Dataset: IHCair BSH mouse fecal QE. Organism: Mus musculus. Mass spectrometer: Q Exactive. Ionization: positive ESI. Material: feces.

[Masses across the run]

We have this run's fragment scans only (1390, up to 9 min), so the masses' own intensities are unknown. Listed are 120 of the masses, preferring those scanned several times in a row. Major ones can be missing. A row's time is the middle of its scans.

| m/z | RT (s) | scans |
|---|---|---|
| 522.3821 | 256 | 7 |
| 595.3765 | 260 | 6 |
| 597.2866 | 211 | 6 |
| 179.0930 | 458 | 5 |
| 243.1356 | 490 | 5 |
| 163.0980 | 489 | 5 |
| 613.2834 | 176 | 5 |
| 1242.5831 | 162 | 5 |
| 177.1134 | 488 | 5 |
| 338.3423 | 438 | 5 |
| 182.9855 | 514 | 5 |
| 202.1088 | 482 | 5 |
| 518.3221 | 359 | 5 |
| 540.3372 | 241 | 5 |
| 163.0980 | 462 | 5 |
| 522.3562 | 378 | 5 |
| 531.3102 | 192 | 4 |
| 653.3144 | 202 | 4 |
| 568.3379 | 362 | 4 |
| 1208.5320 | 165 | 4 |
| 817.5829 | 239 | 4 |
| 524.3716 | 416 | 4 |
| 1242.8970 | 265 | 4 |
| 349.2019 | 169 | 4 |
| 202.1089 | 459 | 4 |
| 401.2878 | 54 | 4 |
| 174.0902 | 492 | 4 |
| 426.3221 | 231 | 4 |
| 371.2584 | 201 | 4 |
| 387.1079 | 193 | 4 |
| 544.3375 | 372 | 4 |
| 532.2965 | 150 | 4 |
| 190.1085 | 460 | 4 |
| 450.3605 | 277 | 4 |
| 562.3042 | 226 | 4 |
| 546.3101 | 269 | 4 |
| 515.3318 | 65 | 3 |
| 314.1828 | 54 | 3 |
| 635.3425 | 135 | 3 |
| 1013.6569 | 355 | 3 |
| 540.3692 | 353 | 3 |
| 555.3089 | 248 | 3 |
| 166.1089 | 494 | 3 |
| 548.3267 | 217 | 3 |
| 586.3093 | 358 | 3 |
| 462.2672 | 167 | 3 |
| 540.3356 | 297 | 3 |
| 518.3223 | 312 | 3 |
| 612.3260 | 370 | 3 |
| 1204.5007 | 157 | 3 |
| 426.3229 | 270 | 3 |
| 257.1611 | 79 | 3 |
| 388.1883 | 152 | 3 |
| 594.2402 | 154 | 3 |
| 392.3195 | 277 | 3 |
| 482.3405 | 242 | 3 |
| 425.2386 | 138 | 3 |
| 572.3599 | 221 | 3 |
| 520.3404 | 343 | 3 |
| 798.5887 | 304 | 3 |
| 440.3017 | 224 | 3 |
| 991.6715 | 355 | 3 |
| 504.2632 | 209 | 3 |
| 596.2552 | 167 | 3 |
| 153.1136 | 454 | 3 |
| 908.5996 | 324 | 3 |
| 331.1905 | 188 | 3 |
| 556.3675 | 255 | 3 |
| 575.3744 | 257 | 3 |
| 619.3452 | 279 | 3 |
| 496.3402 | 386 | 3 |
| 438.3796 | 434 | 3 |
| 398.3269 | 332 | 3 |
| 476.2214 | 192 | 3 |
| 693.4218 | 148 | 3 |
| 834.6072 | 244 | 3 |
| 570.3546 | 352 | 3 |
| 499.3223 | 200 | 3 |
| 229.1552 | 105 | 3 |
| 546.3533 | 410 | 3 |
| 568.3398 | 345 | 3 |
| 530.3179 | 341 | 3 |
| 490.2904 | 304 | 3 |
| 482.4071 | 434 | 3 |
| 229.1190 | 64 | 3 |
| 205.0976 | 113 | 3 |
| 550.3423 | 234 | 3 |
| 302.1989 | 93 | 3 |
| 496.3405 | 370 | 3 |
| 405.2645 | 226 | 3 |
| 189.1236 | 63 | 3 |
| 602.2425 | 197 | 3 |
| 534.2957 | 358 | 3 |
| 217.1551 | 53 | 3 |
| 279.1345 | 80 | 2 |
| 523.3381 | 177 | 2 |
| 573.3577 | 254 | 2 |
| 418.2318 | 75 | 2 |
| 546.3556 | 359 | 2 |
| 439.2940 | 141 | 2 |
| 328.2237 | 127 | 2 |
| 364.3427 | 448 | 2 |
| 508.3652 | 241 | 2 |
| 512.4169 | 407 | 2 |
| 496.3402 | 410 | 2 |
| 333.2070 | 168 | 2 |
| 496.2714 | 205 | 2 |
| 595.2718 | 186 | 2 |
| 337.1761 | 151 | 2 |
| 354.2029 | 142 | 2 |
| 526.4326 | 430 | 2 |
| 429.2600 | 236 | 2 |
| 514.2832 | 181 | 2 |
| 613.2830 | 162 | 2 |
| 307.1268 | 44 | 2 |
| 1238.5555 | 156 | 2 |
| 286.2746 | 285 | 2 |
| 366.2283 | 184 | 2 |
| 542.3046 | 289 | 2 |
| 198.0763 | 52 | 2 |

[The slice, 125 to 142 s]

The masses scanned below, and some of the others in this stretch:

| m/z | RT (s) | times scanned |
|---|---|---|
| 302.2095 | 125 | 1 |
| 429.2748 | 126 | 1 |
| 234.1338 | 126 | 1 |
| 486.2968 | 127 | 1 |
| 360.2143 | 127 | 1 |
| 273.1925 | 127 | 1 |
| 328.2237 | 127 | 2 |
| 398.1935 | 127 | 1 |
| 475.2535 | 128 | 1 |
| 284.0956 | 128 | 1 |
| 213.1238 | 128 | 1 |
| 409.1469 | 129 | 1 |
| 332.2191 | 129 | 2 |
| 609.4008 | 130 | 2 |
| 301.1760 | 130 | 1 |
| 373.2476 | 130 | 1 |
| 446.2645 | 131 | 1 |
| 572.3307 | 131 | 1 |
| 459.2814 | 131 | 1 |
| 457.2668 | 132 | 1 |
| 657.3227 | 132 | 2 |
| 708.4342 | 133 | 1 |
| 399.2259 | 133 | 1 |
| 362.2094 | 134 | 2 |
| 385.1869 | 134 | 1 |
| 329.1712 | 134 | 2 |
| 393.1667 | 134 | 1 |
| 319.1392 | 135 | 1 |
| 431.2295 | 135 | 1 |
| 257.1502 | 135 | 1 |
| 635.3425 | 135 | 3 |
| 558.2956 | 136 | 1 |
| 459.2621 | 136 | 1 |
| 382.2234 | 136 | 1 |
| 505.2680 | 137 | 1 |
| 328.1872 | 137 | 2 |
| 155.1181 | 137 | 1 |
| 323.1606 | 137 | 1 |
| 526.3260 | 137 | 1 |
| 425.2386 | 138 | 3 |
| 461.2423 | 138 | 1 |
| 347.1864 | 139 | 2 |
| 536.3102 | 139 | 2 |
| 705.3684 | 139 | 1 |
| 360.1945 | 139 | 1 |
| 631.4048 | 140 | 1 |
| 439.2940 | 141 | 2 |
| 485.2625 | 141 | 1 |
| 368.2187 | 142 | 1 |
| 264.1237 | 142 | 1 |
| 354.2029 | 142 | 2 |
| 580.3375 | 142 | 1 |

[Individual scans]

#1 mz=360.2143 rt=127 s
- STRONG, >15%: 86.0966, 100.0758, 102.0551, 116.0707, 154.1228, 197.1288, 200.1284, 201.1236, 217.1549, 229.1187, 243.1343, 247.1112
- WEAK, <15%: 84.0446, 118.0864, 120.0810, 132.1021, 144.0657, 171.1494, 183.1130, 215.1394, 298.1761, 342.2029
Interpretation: Likely formula C16H29N3O6 ([M+H]+, ion C16H30N3O6+).
Peak assignments:
342.2029 = C16H28N3O5+ loss of H2O
298.1761 = C14H24N3O4+ loss of C2H6O2
243.1343 = C11H19N2O4+
229.1187 = C10H17N2O4+
217.1549 = C10H21N2O3+
215.1394 = C10H19N2O3+
201.1236 = C9H17N2O3+
200.1284 = C10H18NO3+
197.1288 = C10H17N2O2+
183.1130 = C9H15N2O2+
171.1494 = C9H19N2O+
154.1228 = C9H16NO+
144.0657 = C6H10NO3+
132.1021 = C6H14NO2+
120.0810 = C8H10N+
118.0864 = C5H12NO2+
116.0707 = C5H10NO2+
102.0551 = C4H8NO2+
100.0758 = C5H10NO+
86.0966 = C5H12N+
84.0446 = C4H6NO+

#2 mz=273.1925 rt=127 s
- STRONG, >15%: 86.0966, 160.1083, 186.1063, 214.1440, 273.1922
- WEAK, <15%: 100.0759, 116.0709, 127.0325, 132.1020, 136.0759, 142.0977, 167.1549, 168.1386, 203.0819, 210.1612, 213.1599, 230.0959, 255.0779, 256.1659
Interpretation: Likely formula C12H24N4O3 ([M+H]+, ion C12H25N4O3+).
Peak assignments:
273.1922 = C12H25N4O3+ (precursor)
256.1659 = C12H22N3O3+ loss of NH3
214.1440 = C11H20NO3+ loss of CH5N3
213.1599 = C11H21N2O2+ loss of CH4N2O
210.1612 = C11H20N3O+ loss of CH5NO2
168.1386 = C10H18NO+
167.1549 = C10H19N2+
160.1083 = C6H14N3O2+
142.0977 = C6H12N3O+
136.0759 = C8H10NO+
132.1020 = C6H14NO2+
116.0709 = C5H10NO2+
100.0759 = C5H10NO+
86.0966 = C5H12N+
Structure candidates for C12H24N4O3 [M+H]+, most likely first:
CCC(C)C(NC(=O)CCCCNC(=N)N)C(=O)O (in silico) 0.11
CC(C)CC(NC(=O)CCCCNC(=N)N)C(=O)O (in silico) 0.08
not listed 0.81

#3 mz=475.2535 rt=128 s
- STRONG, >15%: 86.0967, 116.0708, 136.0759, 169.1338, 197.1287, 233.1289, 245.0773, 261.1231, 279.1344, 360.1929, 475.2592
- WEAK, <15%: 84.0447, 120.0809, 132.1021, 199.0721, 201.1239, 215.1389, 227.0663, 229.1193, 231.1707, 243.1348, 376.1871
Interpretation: Likely formula C24H34N4O6 ([M+H]+, ion C24H35N4O6+).
Peak assignments:
475.2592 = C24H35N4O6+ (precursor)
376.1871 = C19H26N3O5+ loss of C5H9NO
360.1929 = C19H26N3O4+
279.1344 = C14H19N2O4+
261.1231 = C14H17N2O3+
245.0773 = C9H13N2O6+
243.1348 = C11H19N2O4+
233.1289 = C13H17N2O2+
231.1707 = C11H23N2O3+
229.1193 = C10H17N2O4+
227.0663 = C9H11N2O5+
215.1389 = C10H19N2O3+
201.1239 = C9H17N2O3+
199.0721 = C8H11N2O4+
197.1287 = C10H17N2O2+
169.1338 = C9H17N2O+
136.0759 = C8H10NO+
132.1021 = C6H14NO2+
120.0809 = C8H10N+
116.0708 = C5H10NO2+
86.0967 = C5H12N+
84.0447 = C4H6NO+
Structure candidates for C24H34N4O6 [M+H]+, most likely first:
CC(C)C(N)C(=O)N1CCCC1C(=O)NC(Cc1ccc(O)cc1)C(=O)N1CCCC1C(=O)O (in silico) 0.23
not listed 0.77

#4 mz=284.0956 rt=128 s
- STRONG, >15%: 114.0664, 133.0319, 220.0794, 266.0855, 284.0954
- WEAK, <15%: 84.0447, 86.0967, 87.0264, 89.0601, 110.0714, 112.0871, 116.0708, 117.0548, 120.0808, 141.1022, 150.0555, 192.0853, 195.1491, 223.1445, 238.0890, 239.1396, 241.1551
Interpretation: Losses from the precursor: H2O to 266.0855, CH2O2 to 238.0890, CH2O2 + H2O to 220.0794. Low-mass fragments fit 120.0808 C8H10N+, 116.0708 C5H10NO2+, 114.0664 C4H8N3O+, 86.0967 C5H12N+.

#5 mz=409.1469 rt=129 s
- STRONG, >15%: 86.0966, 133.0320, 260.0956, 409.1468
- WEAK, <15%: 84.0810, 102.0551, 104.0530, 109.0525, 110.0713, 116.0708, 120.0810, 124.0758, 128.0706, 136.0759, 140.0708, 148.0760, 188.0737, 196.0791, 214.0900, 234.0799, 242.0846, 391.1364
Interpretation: Formula candidates: C19H26ClN4O2S+ 0.19. Losses from the precursor: H2O to 391.1364. Low-mass fragments fit 140.0708 C7H10NO2+, 136.0759 C8H10NO+, 124.0758 C7H10NO+, 120.0810 C8H10N+, 116.0708 C5H10NO2+, 110.0713 C5H8N3+, 102.0551 C4H8NO2+, 86.0966 C5H12N+, 84.0810 C5H10N+.

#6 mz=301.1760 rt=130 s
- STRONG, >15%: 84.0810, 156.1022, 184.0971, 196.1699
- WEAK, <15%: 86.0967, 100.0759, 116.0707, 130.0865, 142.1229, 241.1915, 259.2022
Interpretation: Best ion formula, uncertain: C14H25N2O5+. Another ion of the same compound would help confirm this.
Peak assignments:
196.1699 = C12H22NO+
184.0971 = C9H14NO3+
156.1022 = C8H14NO2+
142.1229 = C8H16NO+
130.0865 = C6H12NO2+
116.0707 = C5H10NO2+
100.0759 = C5H10NO+
86.0967 = C5H12N+
84.0810 = C5H10N+

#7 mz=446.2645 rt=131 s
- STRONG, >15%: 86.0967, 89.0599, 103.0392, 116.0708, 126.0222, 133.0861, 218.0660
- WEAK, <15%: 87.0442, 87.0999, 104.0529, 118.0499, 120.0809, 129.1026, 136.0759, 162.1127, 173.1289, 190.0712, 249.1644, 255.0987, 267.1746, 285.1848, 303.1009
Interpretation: Low-mass fragments fit 173.1289 C8H17N2O2+, 162.1127 C7H16NO3+, 136.0759 C8H10NO+, 133.0861 C6H13O3+, 129.1026 C6H13N2O+, 120.0809 C8H10N+, 118.0499 C4H8NO3+, 116.0708 C5H10NO2+, 103.0392 C4H7O3+, 89.0599 C4H9O2+, 87.0442 C4H7O2+, 86.0967 C5H12N+.

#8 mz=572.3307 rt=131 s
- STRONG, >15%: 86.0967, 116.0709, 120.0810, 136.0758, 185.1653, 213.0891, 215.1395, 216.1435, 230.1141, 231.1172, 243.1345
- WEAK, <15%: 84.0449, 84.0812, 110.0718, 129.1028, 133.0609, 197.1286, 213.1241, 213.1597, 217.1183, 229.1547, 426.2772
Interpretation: Formula candidates: C26H46N5O9+ 0.24. Low-mass fragments fit 136.0758 C8H10NO+, 129.1028 C6H13N2O+, 120.0810 C8H10N+, 116.0709 C5H10NO2+, 86.0967 C5H12N+, 84.0812 C5H10N+, 84.0449 C4H6NO+.

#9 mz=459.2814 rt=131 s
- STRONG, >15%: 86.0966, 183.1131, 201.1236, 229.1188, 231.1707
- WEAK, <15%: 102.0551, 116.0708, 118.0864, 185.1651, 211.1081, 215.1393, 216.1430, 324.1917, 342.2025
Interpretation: Likely formula C21H38N4O7 ([M+H]+, ion C21H39N4O7+).
Peak assignments:
342.2025 = C16H28N3O5+
324.1917 = C16H26N3O4+
231.1707 = C11H23N2O3+
229.1188 = C10H17N2O4+
215.1393 = C10H19N2O3+
211.1081 = C10H15N2O3+
201.1236 = C9H17N2O3+
185.1651 = C10H21N2O+
183.1131 = C9H15N2O2+
118.0864 = C5H12NO2+
116.0708 = C5H10NO2+
102.0551 = C4H8NO2+
86.0966 = C5H12N+
Structure candidates for C21H38N4O7 [M+H]+, most likely first:
CC(C)CC(NC(=O)C(NC(=O)C(N)CCC(=O)O)C(C)C)C(=O)NC(C(=O)O)C(C)C (in silico) 0.16
not listed 0.84

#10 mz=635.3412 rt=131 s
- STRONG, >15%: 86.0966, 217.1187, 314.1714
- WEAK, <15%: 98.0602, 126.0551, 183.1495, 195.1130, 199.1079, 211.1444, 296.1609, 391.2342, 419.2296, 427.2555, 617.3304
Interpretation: Likely formula C30H46N6O9 ([M+H]+, ion C30H47N6O9+).
Peak assignments:
617.3304 = C30H45N6O8+ loss of H2O
427.2555 = C20H35N4O6+
314.1714 = C14H24N3O5+
296.1609 = C14H22N3O4+
217.1187 = C9H17N2O4+
211.1444 = C11H19N2O2+
199.1079 = C9H15N2O3+
195.1130 = C10H15N2O2+
183.1495 = C10H19N2O+
126.0551 = C6H8NO2+
98.0602 = C5H8NO+
86.0966 = C5H12N+
Structure candidates for C30H46N6O9 [M+H]+, most likely first:
CC(C)CC(NC(=O)C1CCCN1C(=O)C1CCC(=O)N1)C(=O)N1CCCC1C(=O)N1CCCC1C(=O)NC(C(=O)O)C(C)O (in silico) 0.13
CCC(C)C(NC(=O)C1CCCN1C(=O)C1CCC(=O)N1)C(=O)N1CCCC1C(=O)N1CCCC1C(=O)NC(C(=O)O)C(C)O (in silico) 0.03
not listed 0.84

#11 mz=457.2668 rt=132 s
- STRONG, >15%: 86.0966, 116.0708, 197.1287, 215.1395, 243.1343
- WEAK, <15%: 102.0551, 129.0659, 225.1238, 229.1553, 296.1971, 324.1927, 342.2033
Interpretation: Likely formula C21H36N4O7 ([M+H]+, ion C21H37N4O7+). Class: Carboxylic acids and derivatives.
Peak assignments:
342.2033 = C16H28N3O5+
324.1927 = C16H26N3O4+
296.1971 = C15H26N3O3+
243.1343 = C11H19N2O4+
229.1553 = C11H21N2O3+
225.1238 = C11H17N2O3+
215.1395 = C10H19N2O3+
197.1287 = C10H17N2O2+
129.0659 = C5H9N2O2+
116.0708 = C5H10NO2+
102.0551 = C4H8NO2+
86.0966 = C5H12N+
Structure candidates for C21H36N4O7 [M+H]+, most likely first:
CCC(C)C(NC(=O)C(N)CCC(=O)O)C(=O)NC(C(=O)N1CCCC1C(=O)O)C(C)C (in silico) 0.08
CC(C)CC(NC(=O)C(N)CCC(=O)O)C(=O)NC(C(=O)N1CCCC1C(=O)O)C(C)C (in silico) 0.06
not listed 0.86

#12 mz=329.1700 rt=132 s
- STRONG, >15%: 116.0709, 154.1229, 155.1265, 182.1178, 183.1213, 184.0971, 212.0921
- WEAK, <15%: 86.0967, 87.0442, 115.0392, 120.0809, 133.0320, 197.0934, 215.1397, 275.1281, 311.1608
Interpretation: Likely formula C15H24N2O6 ([M+H]+, ion C15H25N2O6+). A better scan would help confirm this.
Peak assignments:
311.1608 = C15H23N2O5+ loss of H2O
215.1397 = C10H19N2O3+
212.0921 = C10H14NO4+
197.0934 = C9H13N2O3+
184.0971 = C9H14NO3+
182.1178 = C10H16NO2+
154.1229 = C9H16NO+
120.0809 = C8H10N+
116.0709 = C5H10NO2+
115.0392 = C5H7O3+
87.0442 = C4H7O2+
86.0967 = C5H12N+
Structure candidates for C15H24N2O6 [M+H]+, most likely first:
CC(C)C(NC(=O)C1CCCN1C(=O)CCCC(=O)O)C(=O)O (in silico) 0.15
not listed 0.85

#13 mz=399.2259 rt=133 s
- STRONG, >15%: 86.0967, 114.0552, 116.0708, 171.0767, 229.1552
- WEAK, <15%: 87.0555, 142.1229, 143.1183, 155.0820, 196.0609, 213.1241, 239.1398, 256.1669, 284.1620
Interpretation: Likely formula C18H30N4O6 ([M+H]+, ion C18H31N4O6+).
Peak assignments:
256.1669 = C12H22N3O3+
239.1398 = C12H19N2O3+
229.1552 = C11H21N2O3+
213.1241 = C10H17N2O3+
196.0609 = C9H10NO4+
171.0767 = C7H11N2O3+
155.0820 = C7H11N2O2+
143.1183 = C7H15N2O+
142.1229 = C8H16NO+
116.0708 = C5H10NO2+
114.0552 = C5H8NO2+
87.0555 = C3H7N2O+
86.0967 = C5H12N+

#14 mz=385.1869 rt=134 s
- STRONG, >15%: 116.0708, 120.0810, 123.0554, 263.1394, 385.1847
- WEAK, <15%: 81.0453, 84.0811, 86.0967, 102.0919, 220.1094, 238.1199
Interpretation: Likely formula C20H24N4O4 ([M+H]+, ion C20H25N4O4+).
Peak assignments:
385.1847 = C20H25N4O4+ (precursor)
263.1394 = C14H19N2O3+
238.1199 = C11H16N3O3+
123.0554 = C6H7N2O+
120.0810 = C8H10N+
116.0708 = C5H10NO2+
102.0919 = C5H12NO+
86.0967 = C5H12N+
84.0811 = C5H10N+
81.0453 = C4H5N2+
Structure candidates for C20H24N4O4 [M+H]+, most likely first:
O=C(O)C(Cc1ccccc1)NC(=O)C1CCCN1C(=O)CCc1cnc[nH]1 (in silico) 0.16
not listed 0.84

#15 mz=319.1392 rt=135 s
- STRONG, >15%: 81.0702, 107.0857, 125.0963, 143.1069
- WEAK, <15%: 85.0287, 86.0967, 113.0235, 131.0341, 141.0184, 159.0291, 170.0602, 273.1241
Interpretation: The ion is C14H23O8+.
Peak assignments:
159.0291 = C6H7O5+
143.1069 = C8H15O2+
141.0184 = C6H5O4+
131.0341 = C5H7O4+
125.0963 = C8H13O+
113.0235 = C5H5O3+
107.0857 = C8H11+
85.0287 = C4H5O2+
81.0702 = C6H9+

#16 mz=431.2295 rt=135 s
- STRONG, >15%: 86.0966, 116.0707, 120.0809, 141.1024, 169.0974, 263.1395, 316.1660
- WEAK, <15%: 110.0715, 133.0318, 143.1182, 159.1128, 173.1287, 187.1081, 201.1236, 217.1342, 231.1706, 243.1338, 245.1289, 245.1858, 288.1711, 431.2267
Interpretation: Likely formula C22H30N4O5 ([M+H]+, ion C22H31N4O5+). Class: Polypeptides.
Peak assignments:
431.2267 = C22H31N4O5+ (precursor)
316.1660 = C17H22N3O3+
288.1711 = C16H22N3O2+
263.1395 = C14H19N2O3+
245.1858 = C12H25N2O3+
245.1289 = C14H17N2O2+
243.1338 = C11H19N2O4+
231.1706 = C11H23N2O3+
217.1342 = C13H17N2O+
201.1236 = C9H17N2O3+
187.1081 = C8H15N2O3+
173.1287 = C8H17N2O2+
169.0974 = C8H13N2O2+
159.1128 = C7H15N2O2+
143.1182 = C7H15N2O+
141.1024 = C7H13N2O+
120.0809 = C8H10N+
116.0707 = C5H10NO2+
110.0715 = C5H8N3+
86.0966 = C5H12N+
Structure candidates for C22H30N4O5 [M+H]+, most likely first:
CC(N)C(=O)N1CCCC1C(=O)NC(Cc1ccccc1)C(=O)N1CCCC1C(=O)O (in silico) 0.22
not listed 0.78

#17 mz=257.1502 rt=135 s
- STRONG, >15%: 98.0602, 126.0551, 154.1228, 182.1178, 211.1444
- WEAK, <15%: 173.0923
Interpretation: Likely formula C12H20N2O4 ([M+H]+, ion C12H21N2O4+).
Peak assignments:
211.1444 = C11H19N2O2+ loss of CH2O2
182.1178 = C10H16NO2+ loss of C2H5NO2
173.0923 = C7H13N2O3+ loss of C5H8O
154.1228 = C9H16NO+
126.0551 = C6H8NO2+
98.0602 = C5H8NO+
Structure candidates for C12H20N2O4 [M+H]+, most likely first:
CCC(C)C(NC(=O)CN1CCCC1=O)C(=O)O 0.16
CCC(C)C(NC(=O)C1CCCN1C=O)C(=O)O (in silico) 0.12
not listed 0.72

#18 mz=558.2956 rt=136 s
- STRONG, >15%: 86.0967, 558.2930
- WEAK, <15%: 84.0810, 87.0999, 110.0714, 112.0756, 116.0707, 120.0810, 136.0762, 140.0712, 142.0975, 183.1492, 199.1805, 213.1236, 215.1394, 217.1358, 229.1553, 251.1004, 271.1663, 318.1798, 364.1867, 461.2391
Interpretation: Low-mass fragments fit 142.0975 C6H12N3O+, 140.0712 C7H10NO2+, 136.0762 C8H10NO+, 120.0810 C8H10N+, 116.0707 C5H10NO2+, 110.0714 C5H8N3+, 86.0967 C5H12N+, 84.0810 C5H10N+.

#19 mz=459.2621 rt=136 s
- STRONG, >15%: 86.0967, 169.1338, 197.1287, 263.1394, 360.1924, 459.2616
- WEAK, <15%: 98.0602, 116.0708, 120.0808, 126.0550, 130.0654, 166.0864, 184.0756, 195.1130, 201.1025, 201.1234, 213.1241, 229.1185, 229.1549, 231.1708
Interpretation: Likely formula C24H34N4O5 ([M+H]+, ion C24H35N4O5+).
Peak assignments:
459.2616 = C24H35N4O5+ (precursor)
360.1924 = C19H26N3O4+ loss of C5H9NO
263.1394 = C14H19N2O3+
231.1708 = C11H23N2O3+
229.1549 = C11H21N2O3+
229.1185 = C10H17N2O4+
213.1241 = C10H17N2O3+
201.1234 = C9H17N2O3+
201.1025 = C12H13N2O+
197.1287 = C10H17N2O2+
195.1130 = C10H15N2O2+
184.0756 = C12H10NO+
169.1338 = C9H17N2O+
166.0864 = C9H12NO2+
130.0654 = C9H8N+
126.0550 = C6H8NO2+
120.0808 = C8H10N+
116.0708 = C5H10NO2+
98.0602 = C5H8NO+
86.0967 = C5H12N+
Structure candidates for C24H34N4O5 [M+H]+, most likely first:
CC(C)C(N)C(=O)N1CCCC1C(=O)N1CCCC1C(=O)NC(Cc1ccccc1)C(=O)O (in silico) 0.21
not listed 0.79

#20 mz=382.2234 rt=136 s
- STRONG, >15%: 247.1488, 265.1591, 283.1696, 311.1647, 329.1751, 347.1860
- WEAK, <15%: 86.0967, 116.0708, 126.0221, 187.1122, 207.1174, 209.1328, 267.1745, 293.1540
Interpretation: Likely formula C20H28O6 ([M+NH4]+, ion C20H32NO6+).
Peak assignments:
347.1860 = C20H27O5+ loss of H2O + NH3
329.1751 = C20H25O4+ loss of 2 H2O + NH3
311.1647 = C20H23O3+
293.1540 = C20H21O2+
283.1696 = C19H23O2+
267.1745 = C19H23O+
265.1591 = C19H21O+
247.1488 = C19H19+
209.1328 = C16H17+
207.1174 = C16H15+
187.1122 = C13H15O+

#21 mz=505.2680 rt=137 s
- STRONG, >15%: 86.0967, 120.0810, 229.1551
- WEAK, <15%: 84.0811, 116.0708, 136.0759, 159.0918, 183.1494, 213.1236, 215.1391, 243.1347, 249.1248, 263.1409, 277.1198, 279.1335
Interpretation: Likely formula C25H36N4O7 ([M+H]+, ion C25H37N4O7+).
Peak assignments:
279.1335 = C14H19N2O4+
277.1198 = C14H17N2O4+
249.1248 = C13H17N2O3+
243.1347 = C11H19N2O4+
229.1551 = C11H21N2O3+
215.1391 = C10H19N2O3+
213.1236 = C10H17N2O3+
183.1494 = C10H19N2O+
159.0918 = C10H11N2+
136.0759 = C8H10NO+
120.0810 = C8H10N+
116.0708 = C5H10NO2+
86.0967 = C5H12N+
84.0811 = C5H10N+
Structure candidates for C25H36N4O7 [M+H]+, most likely first:
CCC(C)C(NC(=O)C1CCCN1C(=O)C(Cc1ccccc1)NC(=O)C(N)CCC(=O)O)C(=O)O (in silico) 0.05
CCC(C)C(NC(=O)C1CCCN1C(=O)C(CCC(=O)O)NC(=O)C(N)Cc1ccccc1)C(=O)O (in silico) 0.04
CC(C)CC(NC(=O)C1CCCN1C(=O)C(CCC(=O)O)NC(=O)C(N)Cc1ccccc1)C(=O)O (in silico) 0.03
CC(C)CC(NC(=O)C1CCCN1C(=O)C(Cc1ccccc1)NC(=O)C(N)CCC(=O)O)C(=O)O (in silico) 0.03
not listed 0.85

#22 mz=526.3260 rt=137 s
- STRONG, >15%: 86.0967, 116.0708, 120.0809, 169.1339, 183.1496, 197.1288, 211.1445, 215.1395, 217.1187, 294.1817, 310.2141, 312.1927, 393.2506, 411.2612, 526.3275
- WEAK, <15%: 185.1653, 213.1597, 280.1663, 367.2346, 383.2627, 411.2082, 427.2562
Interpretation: Likely formula C25H43N5O7 ([M+H]+, ion C25H44N5O7+).
Peak assignments:
526.3275 = C25H44N5O7+ (precursor)
427.2562 = C20H35N4O6+ loss of C5H9NO
411.2612 = C20H35N4O5+
393.2506 = C20H33N4O4+
367.2346 = C18H31N4O4+
312.1927 = C15H26N3O4+
294.1817 = C15H24N3O3+
280.1663 = C14H22N3O3+
217.1187 = C9H17N2O4+
215.1395 = C10H19N2O3+
213.1597 = C11H21N2O2+
211.1445 = C11H19N2O2+
197.1288 = C10H17N2O2+
185.1653 = C10H21N2O+
183.1496 = C10H19N2O+
169.1339 = C9H17N2O+
120.0809 = C8H10N+
116.0708 = C5H10NO2+
86.0967 = C5H12N+

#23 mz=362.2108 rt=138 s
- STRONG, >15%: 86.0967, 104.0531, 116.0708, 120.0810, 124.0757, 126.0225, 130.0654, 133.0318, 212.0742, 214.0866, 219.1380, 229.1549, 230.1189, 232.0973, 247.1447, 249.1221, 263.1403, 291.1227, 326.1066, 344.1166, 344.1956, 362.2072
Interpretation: Formula candidates: C16H32N3O4S+ 0.38. Low-mass fragments fit 130.0654 C9H8N+, 120.0810 C8H10N+, 116.0708 C5H10NO2+, 86.0967 C5H12N+.

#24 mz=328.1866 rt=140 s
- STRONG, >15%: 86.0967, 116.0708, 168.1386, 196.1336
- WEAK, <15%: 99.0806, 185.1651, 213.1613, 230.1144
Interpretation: Likely formula C15H25N3O5 ([M+H]+, ion C15H26N3O5+).
Peak assignments:
230.1144 = C9H16N3O4+ loss of C6H10O
196.1336 = C11H18NO2+
185.1651 = C10H21N2O+
168.1386 = C10H18NO+
116.0708 = C5H10NO2+
99.0806 = C6H11O+
86.0967 = C5H12N+
Structure candidates, most likely first:
CCCCCC(=O)N1CCCC1C(=O)NC(CC(N)=O)C(=O)O as [M+H]+ (in silico) 0.09
CCCCCC(=O)N1CCCC1C(=O)ON1C(=O)CCC1=O as [M+NH4]+ 0.06
CC1CC(=O)NC1CCCCCC(=O)ON1C(=O)CCC1=O as [M+NH4]+ 0.05
not listed 0.80

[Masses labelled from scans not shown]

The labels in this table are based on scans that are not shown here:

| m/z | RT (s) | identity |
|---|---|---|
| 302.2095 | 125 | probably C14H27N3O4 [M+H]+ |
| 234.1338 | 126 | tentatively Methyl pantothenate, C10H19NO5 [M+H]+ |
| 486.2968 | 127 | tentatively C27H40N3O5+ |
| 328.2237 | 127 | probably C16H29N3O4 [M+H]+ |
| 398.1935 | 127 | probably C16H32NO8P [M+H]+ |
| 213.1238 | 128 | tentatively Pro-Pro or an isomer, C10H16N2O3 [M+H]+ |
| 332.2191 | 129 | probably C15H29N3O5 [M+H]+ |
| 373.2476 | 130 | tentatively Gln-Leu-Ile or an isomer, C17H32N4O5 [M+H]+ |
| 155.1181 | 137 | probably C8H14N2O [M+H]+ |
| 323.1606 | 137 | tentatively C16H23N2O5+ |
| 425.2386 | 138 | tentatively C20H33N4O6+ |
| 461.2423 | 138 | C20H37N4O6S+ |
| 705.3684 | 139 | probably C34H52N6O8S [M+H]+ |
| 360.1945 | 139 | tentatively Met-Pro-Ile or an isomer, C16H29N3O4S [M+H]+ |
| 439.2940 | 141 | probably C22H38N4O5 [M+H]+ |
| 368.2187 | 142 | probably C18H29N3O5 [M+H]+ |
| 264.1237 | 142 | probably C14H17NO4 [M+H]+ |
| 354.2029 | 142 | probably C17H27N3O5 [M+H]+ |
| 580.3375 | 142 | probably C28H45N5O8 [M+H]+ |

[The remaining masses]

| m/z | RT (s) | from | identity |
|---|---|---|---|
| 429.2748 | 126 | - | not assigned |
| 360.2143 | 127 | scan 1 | probably C16H29N3O6 [M+H]+ |
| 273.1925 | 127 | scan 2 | probably C12H24N4O3 [M+H]+ |
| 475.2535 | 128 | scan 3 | probably C24H34N4O6 [M+H]+ |
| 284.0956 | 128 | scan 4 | not assigned |
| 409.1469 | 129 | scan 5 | not assigned |
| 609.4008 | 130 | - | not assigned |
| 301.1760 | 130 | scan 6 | tentatively C14H25N2O5+ |
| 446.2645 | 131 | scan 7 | not assigned |
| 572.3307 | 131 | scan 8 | not assigned |
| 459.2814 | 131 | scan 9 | probably C21H38N4O7 [M+H]+ |
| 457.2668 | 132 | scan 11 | probably C21H36N4O7 [M+H]+ |
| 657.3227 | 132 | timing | probably [M+Na]+ of the molecule that gives 635.3425 (C30H46N6O9) |
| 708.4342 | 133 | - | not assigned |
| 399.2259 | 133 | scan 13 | probably C18H30N4O6 [M+H]+ |
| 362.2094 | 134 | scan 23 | not assigned |
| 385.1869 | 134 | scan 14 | probably C20H24N4O4 [M+H]+ |
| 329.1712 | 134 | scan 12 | probably C15H24N2O6 [M+H]+ |
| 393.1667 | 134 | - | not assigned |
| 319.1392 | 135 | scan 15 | C14H23O8+ |
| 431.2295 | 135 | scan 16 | probably C22H30N4O5 [M+H]+ |
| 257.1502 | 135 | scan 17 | probably C12H20N2O4 [M+H]+ |
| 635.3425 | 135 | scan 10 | probably C30H46N6O9 [M+H]+ |
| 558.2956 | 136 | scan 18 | not assigned |
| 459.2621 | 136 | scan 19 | probably C24H34N4O5 [M+H]+ |
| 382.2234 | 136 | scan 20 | probably C20H28O6 [M+NH4]+ |
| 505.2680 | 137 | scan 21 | probably C25H36N4O7 [M+H]+ |
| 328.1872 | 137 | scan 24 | probably C15H25N3O5 [M+H]+ |
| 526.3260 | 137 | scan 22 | probably C25H43N5O7 [M+H]+ |
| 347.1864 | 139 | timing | probably [M+H-H2O]+ of the molecule that gives 382.2234 (C20H28O6) |
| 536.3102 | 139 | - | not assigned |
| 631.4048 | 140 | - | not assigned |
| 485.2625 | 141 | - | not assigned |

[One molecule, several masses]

- At 135 s, 2 masses probably come from one molecule, C30H46N6O9: 635.3425 [M+H]+ and 657.3227 [M+Na]+.
- At 136 s, 2 masses probably come from one molecule, C20H28O6: 382.2234 [M+NH4]+ and 347.1864 [M+H-H2O]+.